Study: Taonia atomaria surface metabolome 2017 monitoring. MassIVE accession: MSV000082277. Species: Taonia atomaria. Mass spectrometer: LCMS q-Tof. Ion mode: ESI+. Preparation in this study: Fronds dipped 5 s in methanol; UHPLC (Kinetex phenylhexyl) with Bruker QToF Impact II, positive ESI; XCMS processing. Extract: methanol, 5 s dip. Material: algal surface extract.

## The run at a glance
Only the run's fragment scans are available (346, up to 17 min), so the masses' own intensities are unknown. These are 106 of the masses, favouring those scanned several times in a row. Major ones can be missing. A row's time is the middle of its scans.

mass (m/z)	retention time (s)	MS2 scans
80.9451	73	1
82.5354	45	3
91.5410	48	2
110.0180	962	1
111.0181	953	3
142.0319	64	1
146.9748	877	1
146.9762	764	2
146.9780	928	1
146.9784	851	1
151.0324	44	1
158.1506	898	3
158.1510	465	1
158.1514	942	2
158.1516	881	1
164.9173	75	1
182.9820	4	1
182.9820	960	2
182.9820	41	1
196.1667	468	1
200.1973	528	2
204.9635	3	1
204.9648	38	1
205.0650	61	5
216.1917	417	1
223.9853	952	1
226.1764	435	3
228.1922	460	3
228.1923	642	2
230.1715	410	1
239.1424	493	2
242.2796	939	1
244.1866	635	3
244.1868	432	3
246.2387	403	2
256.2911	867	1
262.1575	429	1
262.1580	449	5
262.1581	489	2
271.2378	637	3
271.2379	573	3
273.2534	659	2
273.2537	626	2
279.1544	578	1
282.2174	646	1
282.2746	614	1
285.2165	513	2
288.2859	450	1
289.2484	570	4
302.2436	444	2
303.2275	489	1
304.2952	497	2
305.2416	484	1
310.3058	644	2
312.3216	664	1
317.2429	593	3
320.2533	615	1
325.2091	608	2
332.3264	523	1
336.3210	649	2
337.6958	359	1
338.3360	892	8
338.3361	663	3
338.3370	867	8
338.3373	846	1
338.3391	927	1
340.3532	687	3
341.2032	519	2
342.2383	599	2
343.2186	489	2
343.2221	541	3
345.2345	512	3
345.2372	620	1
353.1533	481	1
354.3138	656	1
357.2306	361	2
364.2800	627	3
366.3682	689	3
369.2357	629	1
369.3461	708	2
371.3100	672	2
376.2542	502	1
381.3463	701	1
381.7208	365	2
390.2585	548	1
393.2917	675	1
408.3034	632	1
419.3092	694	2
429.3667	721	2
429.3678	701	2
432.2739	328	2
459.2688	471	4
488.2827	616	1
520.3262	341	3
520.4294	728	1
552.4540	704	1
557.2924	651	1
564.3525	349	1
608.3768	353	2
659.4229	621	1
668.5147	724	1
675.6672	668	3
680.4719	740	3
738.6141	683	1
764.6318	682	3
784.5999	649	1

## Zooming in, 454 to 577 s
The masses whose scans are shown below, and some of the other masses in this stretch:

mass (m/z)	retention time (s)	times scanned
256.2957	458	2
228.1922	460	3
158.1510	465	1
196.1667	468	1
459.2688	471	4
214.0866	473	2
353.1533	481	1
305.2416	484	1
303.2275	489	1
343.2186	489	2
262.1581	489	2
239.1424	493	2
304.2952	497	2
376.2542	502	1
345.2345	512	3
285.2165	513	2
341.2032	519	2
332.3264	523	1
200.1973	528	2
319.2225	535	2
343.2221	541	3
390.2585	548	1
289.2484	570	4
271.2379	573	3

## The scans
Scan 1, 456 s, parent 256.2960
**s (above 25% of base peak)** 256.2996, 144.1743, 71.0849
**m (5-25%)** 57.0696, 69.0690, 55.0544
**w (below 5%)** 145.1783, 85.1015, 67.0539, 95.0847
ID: Low-mass fragments fit 55.0544 C4H7+. Formula: undetermined. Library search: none.

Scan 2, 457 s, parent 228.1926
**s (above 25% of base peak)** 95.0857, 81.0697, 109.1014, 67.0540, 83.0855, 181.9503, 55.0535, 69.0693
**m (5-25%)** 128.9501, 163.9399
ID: The ion is C13H26NO2+. This scan alone may not settle the call. Estimated probability 0.91.
Peak formulas, by exact mass: 55.0535 C4H7+; 67.0540 C5H7+; 69.0693 C5H9+; 81.0697 C6H9+; 83.0855 C6H11+; 95.0857 C7H11+; 109.1014 C8H13+

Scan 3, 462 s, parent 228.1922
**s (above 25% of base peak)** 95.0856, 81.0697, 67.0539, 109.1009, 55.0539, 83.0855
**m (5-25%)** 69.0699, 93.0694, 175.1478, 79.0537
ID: The ion is C13H26NO2+. Estimated probability 1.00.
Peak formulas, by exact mass: 55.0539 C4H7+; 67.0539 C5H7+; 69.0699 C5H9+; 79.0537 C6H7+; 81.0697 C6H9+; 83.0855 C6H11+; 93.0694 C7H9+; 95.0856 C7H11+; 109.1009 C8H13+; 175.1478 C13H19+ (2 H2O + NH3 lost)

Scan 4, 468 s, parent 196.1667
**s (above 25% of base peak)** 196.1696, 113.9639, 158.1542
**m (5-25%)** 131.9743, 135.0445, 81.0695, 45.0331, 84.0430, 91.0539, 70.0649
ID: Tentative composition C12H22NO+. The call may need more than this one scan.

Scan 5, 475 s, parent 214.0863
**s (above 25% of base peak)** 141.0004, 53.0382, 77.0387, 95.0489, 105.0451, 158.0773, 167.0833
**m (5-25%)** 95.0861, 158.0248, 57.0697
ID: Mass differences fit C4H8 to 158.0248. Low-mass fragments fit 95.0861 C7H11+, 77.0387 C6H5+, 57.0697 C4H9+, 53.0382 C4H5+. Formula: undetermined. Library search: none.

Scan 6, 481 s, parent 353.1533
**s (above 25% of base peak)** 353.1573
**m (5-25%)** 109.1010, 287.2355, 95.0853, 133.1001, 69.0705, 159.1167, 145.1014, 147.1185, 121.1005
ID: Low-mass fragments fit 159.1167 C12H15+, 145.1014 C11H13+, 109.1010 C8H13+, 95.0853 C7H11+, 69.0705 C5H9+. Formula: undetermined. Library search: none.

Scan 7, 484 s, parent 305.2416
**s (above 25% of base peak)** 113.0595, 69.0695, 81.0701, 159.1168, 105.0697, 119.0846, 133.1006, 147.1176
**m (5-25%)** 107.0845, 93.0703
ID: Low-mass fragments fit 105.0697 C8H9+, 93.0703 C7H9+, 81.0701 C6H9+, 69.0695 C5H9+. Formula candidates: C15H33N2O4+, score 0.23. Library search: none.

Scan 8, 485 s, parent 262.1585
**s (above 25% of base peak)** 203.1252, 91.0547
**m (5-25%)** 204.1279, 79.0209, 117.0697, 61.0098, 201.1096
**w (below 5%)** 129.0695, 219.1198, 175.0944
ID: Low-mass fragments fit 117.0697 C9H9+, 91.0547 C7H7+. Formula: undetermined. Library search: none.

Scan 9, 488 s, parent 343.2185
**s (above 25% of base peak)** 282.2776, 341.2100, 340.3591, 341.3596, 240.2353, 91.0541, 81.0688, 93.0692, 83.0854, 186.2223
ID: Low-mass fragments fit 93.0692 C7H9+, 91.0541 C7H7+, 83.0854 C6H11+. Formula: undetermined. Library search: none.

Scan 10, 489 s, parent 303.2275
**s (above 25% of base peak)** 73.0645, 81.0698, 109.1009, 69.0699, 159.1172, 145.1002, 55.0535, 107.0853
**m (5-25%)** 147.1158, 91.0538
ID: Low-mass fragments fit 109.1009 C8H13+, 107.0853 C8H11+, 91.0538 C7H7+, 81.0698 C6H9+, 69.0699 C5H9+, 55.0535 C4H7+. Formula: undetermined. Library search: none.

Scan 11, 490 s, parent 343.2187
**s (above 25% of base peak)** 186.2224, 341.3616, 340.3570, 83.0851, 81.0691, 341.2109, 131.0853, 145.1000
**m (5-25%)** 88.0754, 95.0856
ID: Low-mass fragments fit 131.0853 C10H11+, 95.0856 C7H11+, 88.0754 C4H10NO+, 83.0851 C6H11+, 81.0691 C6H9+. Formula: undetermined. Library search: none.

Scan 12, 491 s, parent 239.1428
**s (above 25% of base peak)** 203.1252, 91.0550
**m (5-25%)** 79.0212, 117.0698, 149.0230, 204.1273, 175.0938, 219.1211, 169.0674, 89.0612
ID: Low-mass fragments fit 117.0698 C9H9+, 91.0550 C7H7+. Formula: undetermined. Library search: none.

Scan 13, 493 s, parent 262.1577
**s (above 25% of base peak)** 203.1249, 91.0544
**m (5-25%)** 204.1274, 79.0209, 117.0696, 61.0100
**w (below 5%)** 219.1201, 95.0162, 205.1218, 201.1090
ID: Low-mass fragments fit 117.0696 C9H9+, 91.0544 C7H7+. Formula: undetermined. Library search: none.

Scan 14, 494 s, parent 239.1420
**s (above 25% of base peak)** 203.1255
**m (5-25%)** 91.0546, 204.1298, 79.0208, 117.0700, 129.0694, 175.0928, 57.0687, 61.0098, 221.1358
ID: Low-mass fragments fit 129.0694 C10H9+, 117.0700 C9H9+, 91.0546 C7H7+. Formula: undetermined. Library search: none.

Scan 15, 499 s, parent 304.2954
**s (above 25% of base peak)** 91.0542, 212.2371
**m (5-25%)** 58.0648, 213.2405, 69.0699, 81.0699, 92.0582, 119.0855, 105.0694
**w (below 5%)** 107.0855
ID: [M]+ of C21H38N; probably Benzododecinium, CCCCCCCCCCCC[N+](C)(C)Cc1ccccc1 or a near isomer. Estimated probability 0.88. Likely class: Benzene and substituted derivatives.
Peak formulas, by exact mass: 58.0648 C3H8N+; 69.0699 C5H9+; 81.0699 C6H9+; 91.0542 C7H7+; 105.0694 C8H9+; 107.0855 C8H11+; 119.0855 C9H11+; 212.2371 C14H30N+ (C7H8 lost)

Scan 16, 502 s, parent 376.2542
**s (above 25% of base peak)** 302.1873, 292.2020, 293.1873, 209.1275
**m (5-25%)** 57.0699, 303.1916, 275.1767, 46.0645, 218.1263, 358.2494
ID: Low-mass fragments fit 57.0699 C4H9+, 46.0645 C2H8N+. Formula: undetermined. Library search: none.

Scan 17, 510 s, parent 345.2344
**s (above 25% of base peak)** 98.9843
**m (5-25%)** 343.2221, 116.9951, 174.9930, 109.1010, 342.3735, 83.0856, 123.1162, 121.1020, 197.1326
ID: Low-mass fragments fit 123.1162 C9H15+, 109.1010 C8H13+, 83.0856 C6H11+. Formula: undetermined. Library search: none.

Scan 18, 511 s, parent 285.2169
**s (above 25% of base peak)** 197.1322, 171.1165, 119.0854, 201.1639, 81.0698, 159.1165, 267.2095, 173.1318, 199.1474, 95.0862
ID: The ion is C20H29O+. Estimated probability 1.00.
Peak formulas, by exact mass: 81.0698 C6H9+; 95.0862 C7H11+; 119.0854 C9H11+; 159.1165 C12H15+; 171.1165 C13H15+; 173.1318 C13H17+; 197.1322 C15H17+ (C5H12O lost); 199.1474 C15H19+ (C5H10O lost); 201.1639 C15H21+ (C5H8O lost); 267.2095 C20H27+ (H2O lost)

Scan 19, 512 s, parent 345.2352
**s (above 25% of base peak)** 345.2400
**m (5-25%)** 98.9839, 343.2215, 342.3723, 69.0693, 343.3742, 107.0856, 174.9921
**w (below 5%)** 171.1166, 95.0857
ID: Low-mass fragments fit 171.1166 C13H15+, 107.0856 C8H11+, 95.0857 C7H11+, 69.0693 C5H9+. Formula: undetermined. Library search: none.

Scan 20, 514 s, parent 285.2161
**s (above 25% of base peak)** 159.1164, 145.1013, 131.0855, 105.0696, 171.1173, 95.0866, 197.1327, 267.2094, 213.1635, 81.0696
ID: Low-mass fragments fit 81.0696 C6H9+. Formula candidates: C15H29N2O3+, score 0.26. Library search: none.

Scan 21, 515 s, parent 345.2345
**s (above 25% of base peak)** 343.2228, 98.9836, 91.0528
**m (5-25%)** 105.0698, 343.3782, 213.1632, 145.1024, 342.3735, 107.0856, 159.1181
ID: Low-mass fragments fit 107.0856 C8H11+, 105.0698 C8H9+. Formula: undetermined. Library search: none.

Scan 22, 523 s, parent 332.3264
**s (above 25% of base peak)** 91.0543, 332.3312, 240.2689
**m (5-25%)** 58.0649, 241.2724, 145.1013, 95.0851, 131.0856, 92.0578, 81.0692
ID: [M]+ of C23H42N; probably Benzyl-dimethyl-tetradecylammonium, CCCCCCCCCCCCCC[N+](C)(C)Cc1ccccc1 or a near isomer. Estimated probability 0.89. Likely class: Benzene and substituted derivatives.
Peak formulas, by exact mass: 58.0649 C3H8N+; 81.0692 C6H9+; 91.0543 C7H7+; 95.0851 C7H11+; 131.0856 C10H11+; 145.1013 C11H13+; 240.2689 C16H34N+ (C7H8 lost); 332.3312 C23H42N+ precursor

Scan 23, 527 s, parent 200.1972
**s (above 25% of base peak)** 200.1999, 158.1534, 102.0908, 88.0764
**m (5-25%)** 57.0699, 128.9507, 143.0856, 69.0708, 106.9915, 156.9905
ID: Ion C12H26NO+, likely [M+H]+ of C12H25NO; structure open. Estimated probability 0.83.
Peak formulas, by exact mass: 57.0699 C4H9+; 69.0708 C5H9+; 88.0764 C4H10NO+; 102.0908 C5H12NO+ (C7H14 lost); 158.1534 C9H20NO+ (C3H6 lost); 200.1999 C12H26NO+ precursor

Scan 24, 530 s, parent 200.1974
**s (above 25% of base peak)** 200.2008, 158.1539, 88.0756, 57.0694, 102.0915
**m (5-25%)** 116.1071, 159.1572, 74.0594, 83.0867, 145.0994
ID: Ion C12H26NO+, likely [M+H]+ of C12H25NO; structure open. Estimated probability 0.84.
Peak formulas, by exact mass: 57.0694 C4H9+; 74.0594 C3H8NO+; 88.0756 C4H10NO+; 102.0915 C5H12NO+ (C7H14 lost); 116.1071 C6H14NO+ (C6H12 lost); 158.1539 C9H20NO+ (C3H6 lost); 200.2008 C12H26NO+ precursor

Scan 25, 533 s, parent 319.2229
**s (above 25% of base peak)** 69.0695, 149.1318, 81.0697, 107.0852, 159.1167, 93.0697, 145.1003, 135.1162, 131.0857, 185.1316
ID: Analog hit: Androsterone | CC12CCC3C(CCC4CC(O)CCC43C)C1CCC2=O | [M+H-H2O]+ | delta +46.0055 | +CH2O2. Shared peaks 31, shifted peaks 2. Ion formula C20H31O3+. The scaffold is a hypothesis.
Peak formulas, by exact mass: 69.0695 C5H9+; 81.0697 C6H9+; 93.0697 C7H9+; 107.0852 C8H11+; 131.0857 C10H11+; 135.1162 C10H15+; 145.1003 C11H13+; 149.1318 C11H17+; 159.1167 C12H15+; 185.1316 C14H17+

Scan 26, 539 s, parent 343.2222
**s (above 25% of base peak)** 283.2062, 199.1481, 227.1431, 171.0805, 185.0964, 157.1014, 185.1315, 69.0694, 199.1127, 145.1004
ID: The ion is C22H31O3+. Estimated probability 1.00.
Peak formulas, by exact mass: 69.0694 C5H9+; 145.1004 C11H13+; 157.1014 C12H13+; 171.0805 C12H11O+; 185.0964 C13H13O+; 185.1315 C14H17+; 199.1127 C14H15O+; 199.1481 C15H19+; 227.1431 C16H19O+; 283.2062 C20H27O+ (C2H4O2 lost)

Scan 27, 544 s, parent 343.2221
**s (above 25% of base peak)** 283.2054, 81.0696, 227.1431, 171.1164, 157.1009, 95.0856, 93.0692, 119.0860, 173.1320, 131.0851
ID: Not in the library, but it fragments like 9-hydroxy-1,4a-dimethyl-7-propan-2-yl-2,3,4,9,10,10a-hexahydrophenanthrene-1-carboxylic acid (CC(C)c1ccc2c(c1)C(O)CC1C(C)(C(=O)O)CCCC21C) offset by +26.0157 = +C2H2. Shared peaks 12, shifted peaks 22. That gives C22H30O3 ([M+H]+). The formula is firmer than the structure.
Peak formulas, by exact mass: 81.0696 C6H9+; 93.0692 C7H9+; 95.0856 C7H11+; 119.0860 C9H11+; 131.0851 C10H11+; 157.1009 C12H13+; 171.1164 C13H15+; 173.1320 C13H17+

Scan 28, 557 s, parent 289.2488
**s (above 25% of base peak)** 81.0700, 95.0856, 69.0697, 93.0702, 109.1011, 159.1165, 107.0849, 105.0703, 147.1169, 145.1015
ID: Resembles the [M+H]+ spectrum of Dihydrotestosterone (CC12CCC3C(CCC4CC(=O)CCC43C)C1CCC2O, m/z 291.2319); the precursor differs by +CH2 -O. 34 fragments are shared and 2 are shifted. Likely C20H32O, observed as [M+H]+. The formula is firmer than the structure.
Peak formulas, by exact mass: 69.0697 C5H9+; 81.0700 C6H9+; 93.0702 C7H9+; 95.0856 C7H11+; 105.0703 C8H9+; 107.0849 C8H11+; 109.1011 C8H13+; 145.1015 C11H13+; 147.1169 C11H15+; 159.1165 C12H15+

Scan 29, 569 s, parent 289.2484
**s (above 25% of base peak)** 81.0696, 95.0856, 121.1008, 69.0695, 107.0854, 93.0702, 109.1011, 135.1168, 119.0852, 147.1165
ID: The ion is C20H33O+. Estimated probability 1.00.
Peak formulas, by exact mass: 69.0695 C5H9+; 81.0696 C6H9+; 93.0702 C7H9+; 95.0856 C7H11+; 107.0854 C8H11+; 109.1011 C8H13+; 119.0852 C9H11+; 135.1168 C10H15+; 147.1165 C11H15+

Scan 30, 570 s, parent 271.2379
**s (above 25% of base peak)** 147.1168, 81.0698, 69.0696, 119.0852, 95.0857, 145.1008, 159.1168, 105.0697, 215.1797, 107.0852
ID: This mass peaks at the same time as that of scan 28, and together they fit one molecule, C20H32O, as [M+H]+ there and [M+H-H2O]+ here. The ion is then C20H31+.
Peak formulas, by exact mass: 69.0696 C5H9+; 81.0698 C6H9+; 95.0857 C7H11+; 105.0697 C8H9+; 107.0852 C8H11+; 119.0852 C9H11+; 145.1008 C11H13+; 147.1168 C11H15+; 159.1168 C12H15+; 215.1797 C16H23+ (C4H8 lost)

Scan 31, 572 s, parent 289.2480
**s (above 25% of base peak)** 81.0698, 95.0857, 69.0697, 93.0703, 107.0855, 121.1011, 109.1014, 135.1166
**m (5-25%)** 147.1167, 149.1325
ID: Tentative composition C20H33O+. Estimated probability 0.80.
Peak formulas, by exact mass: 69.0697 C5H9+; 81.0698 C6H9+; 93.0703 C7H9+; 95.0857 C7H11+; 107.0855 C8H11+; 109.1014 C8H13+; 135.1166 C10H15+; 147.1167 C11H15+; 149.1325 C11H17+

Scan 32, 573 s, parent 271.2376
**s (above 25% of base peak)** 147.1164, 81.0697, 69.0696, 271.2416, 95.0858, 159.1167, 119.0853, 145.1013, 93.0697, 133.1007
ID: This mass peaks at the same time as that of scan 28, and together they fit one molecule, C20H32O, as [M+H]+ there and [M+H-H2O]+ here. From this scan alone: Low-mass fragments fit 95.0858 C7H11+, 93.0697 C7H9+, 81.0697 C6H9+, 69.0696 C5H9+. Formula candidates: C15H31N2O2+, score 0.09. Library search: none.

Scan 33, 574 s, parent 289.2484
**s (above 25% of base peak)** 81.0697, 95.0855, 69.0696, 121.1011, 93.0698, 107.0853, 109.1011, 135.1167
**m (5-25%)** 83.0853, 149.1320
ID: The ion is C20H33O+. Estimated probability 1.00.
Peak formulas, by exact mass: 69.0696 C5H9+; 81.0697 C6H9+; 83.0853 C6H11+; 93.0698 C7H9+; 95.0855 C7H11+; 107.0853 C8H11+; 109.1011 C8H13+; 135.1167 C10H15+; 149.1320 C11H17+

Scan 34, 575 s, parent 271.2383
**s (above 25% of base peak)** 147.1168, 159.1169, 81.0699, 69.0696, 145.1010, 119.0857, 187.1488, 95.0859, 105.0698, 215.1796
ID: This mass peaks at the same time as that of scan 28, and together they fit one molecule, C20H32O, as [M+H]+ there and [M+H-H2O]+ here. So this ion is probably C20H31+.
Peak formulas, by exact mass: 69.0696 C5H9+; 81.0699 C6H9+; 95.0859 C7H11+; 105.0698 C8H9+; 119.0857 C9H11+; 145.1010 C11H13+; 147.1168 C11H15+; 159.1169 C12H15+; 187.1488 C14H19+ (C6H12 lost); 215.1796 C16H23+ (C4H8 lost)

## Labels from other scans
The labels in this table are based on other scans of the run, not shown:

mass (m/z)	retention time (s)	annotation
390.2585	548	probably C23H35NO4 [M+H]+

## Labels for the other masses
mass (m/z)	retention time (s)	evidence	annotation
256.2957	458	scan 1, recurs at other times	not assigned (perhaps background, or a peak's tail)
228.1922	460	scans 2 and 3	probably C13H26NO2+
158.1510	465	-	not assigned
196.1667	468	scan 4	tentatively C12H22NO+
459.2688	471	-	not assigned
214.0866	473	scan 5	not assigned
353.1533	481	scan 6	not assigned
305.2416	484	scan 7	not assigned
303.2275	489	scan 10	not assigned
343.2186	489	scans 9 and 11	not assigned
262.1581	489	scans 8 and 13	not assigned
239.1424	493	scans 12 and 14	not assigned
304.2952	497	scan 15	likely Benzododecinium or an isomer, C21H38N [M]+, usually a lab contaminant
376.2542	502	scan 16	not assigned
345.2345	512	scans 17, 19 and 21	not assigned
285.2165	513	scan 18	C20H29O+
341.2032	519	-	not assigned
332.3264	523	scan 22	likely Benzyl-dimethyl-tetradecylammonium or an isomer, C23H42N [M]+, usually a lab contaminant
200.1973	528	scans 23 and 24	probably C12H25NO [M+H]+
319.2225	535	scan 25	C20H31O3+
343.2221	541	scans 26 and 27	probably C22H30O3 [M+H]+
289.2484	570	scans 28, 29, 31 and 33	probably C20H32O [M+H]+
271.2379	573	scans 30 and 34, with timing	probably [M+H-H2O]+ of the molecule that gives 289.2484 (C20H32O)

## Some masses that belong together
- At 570 s, 2 masses probably come from one molecule, C20H32O: 289.2484 [M+H]+ and 271.2379 [M+H-H2O]+.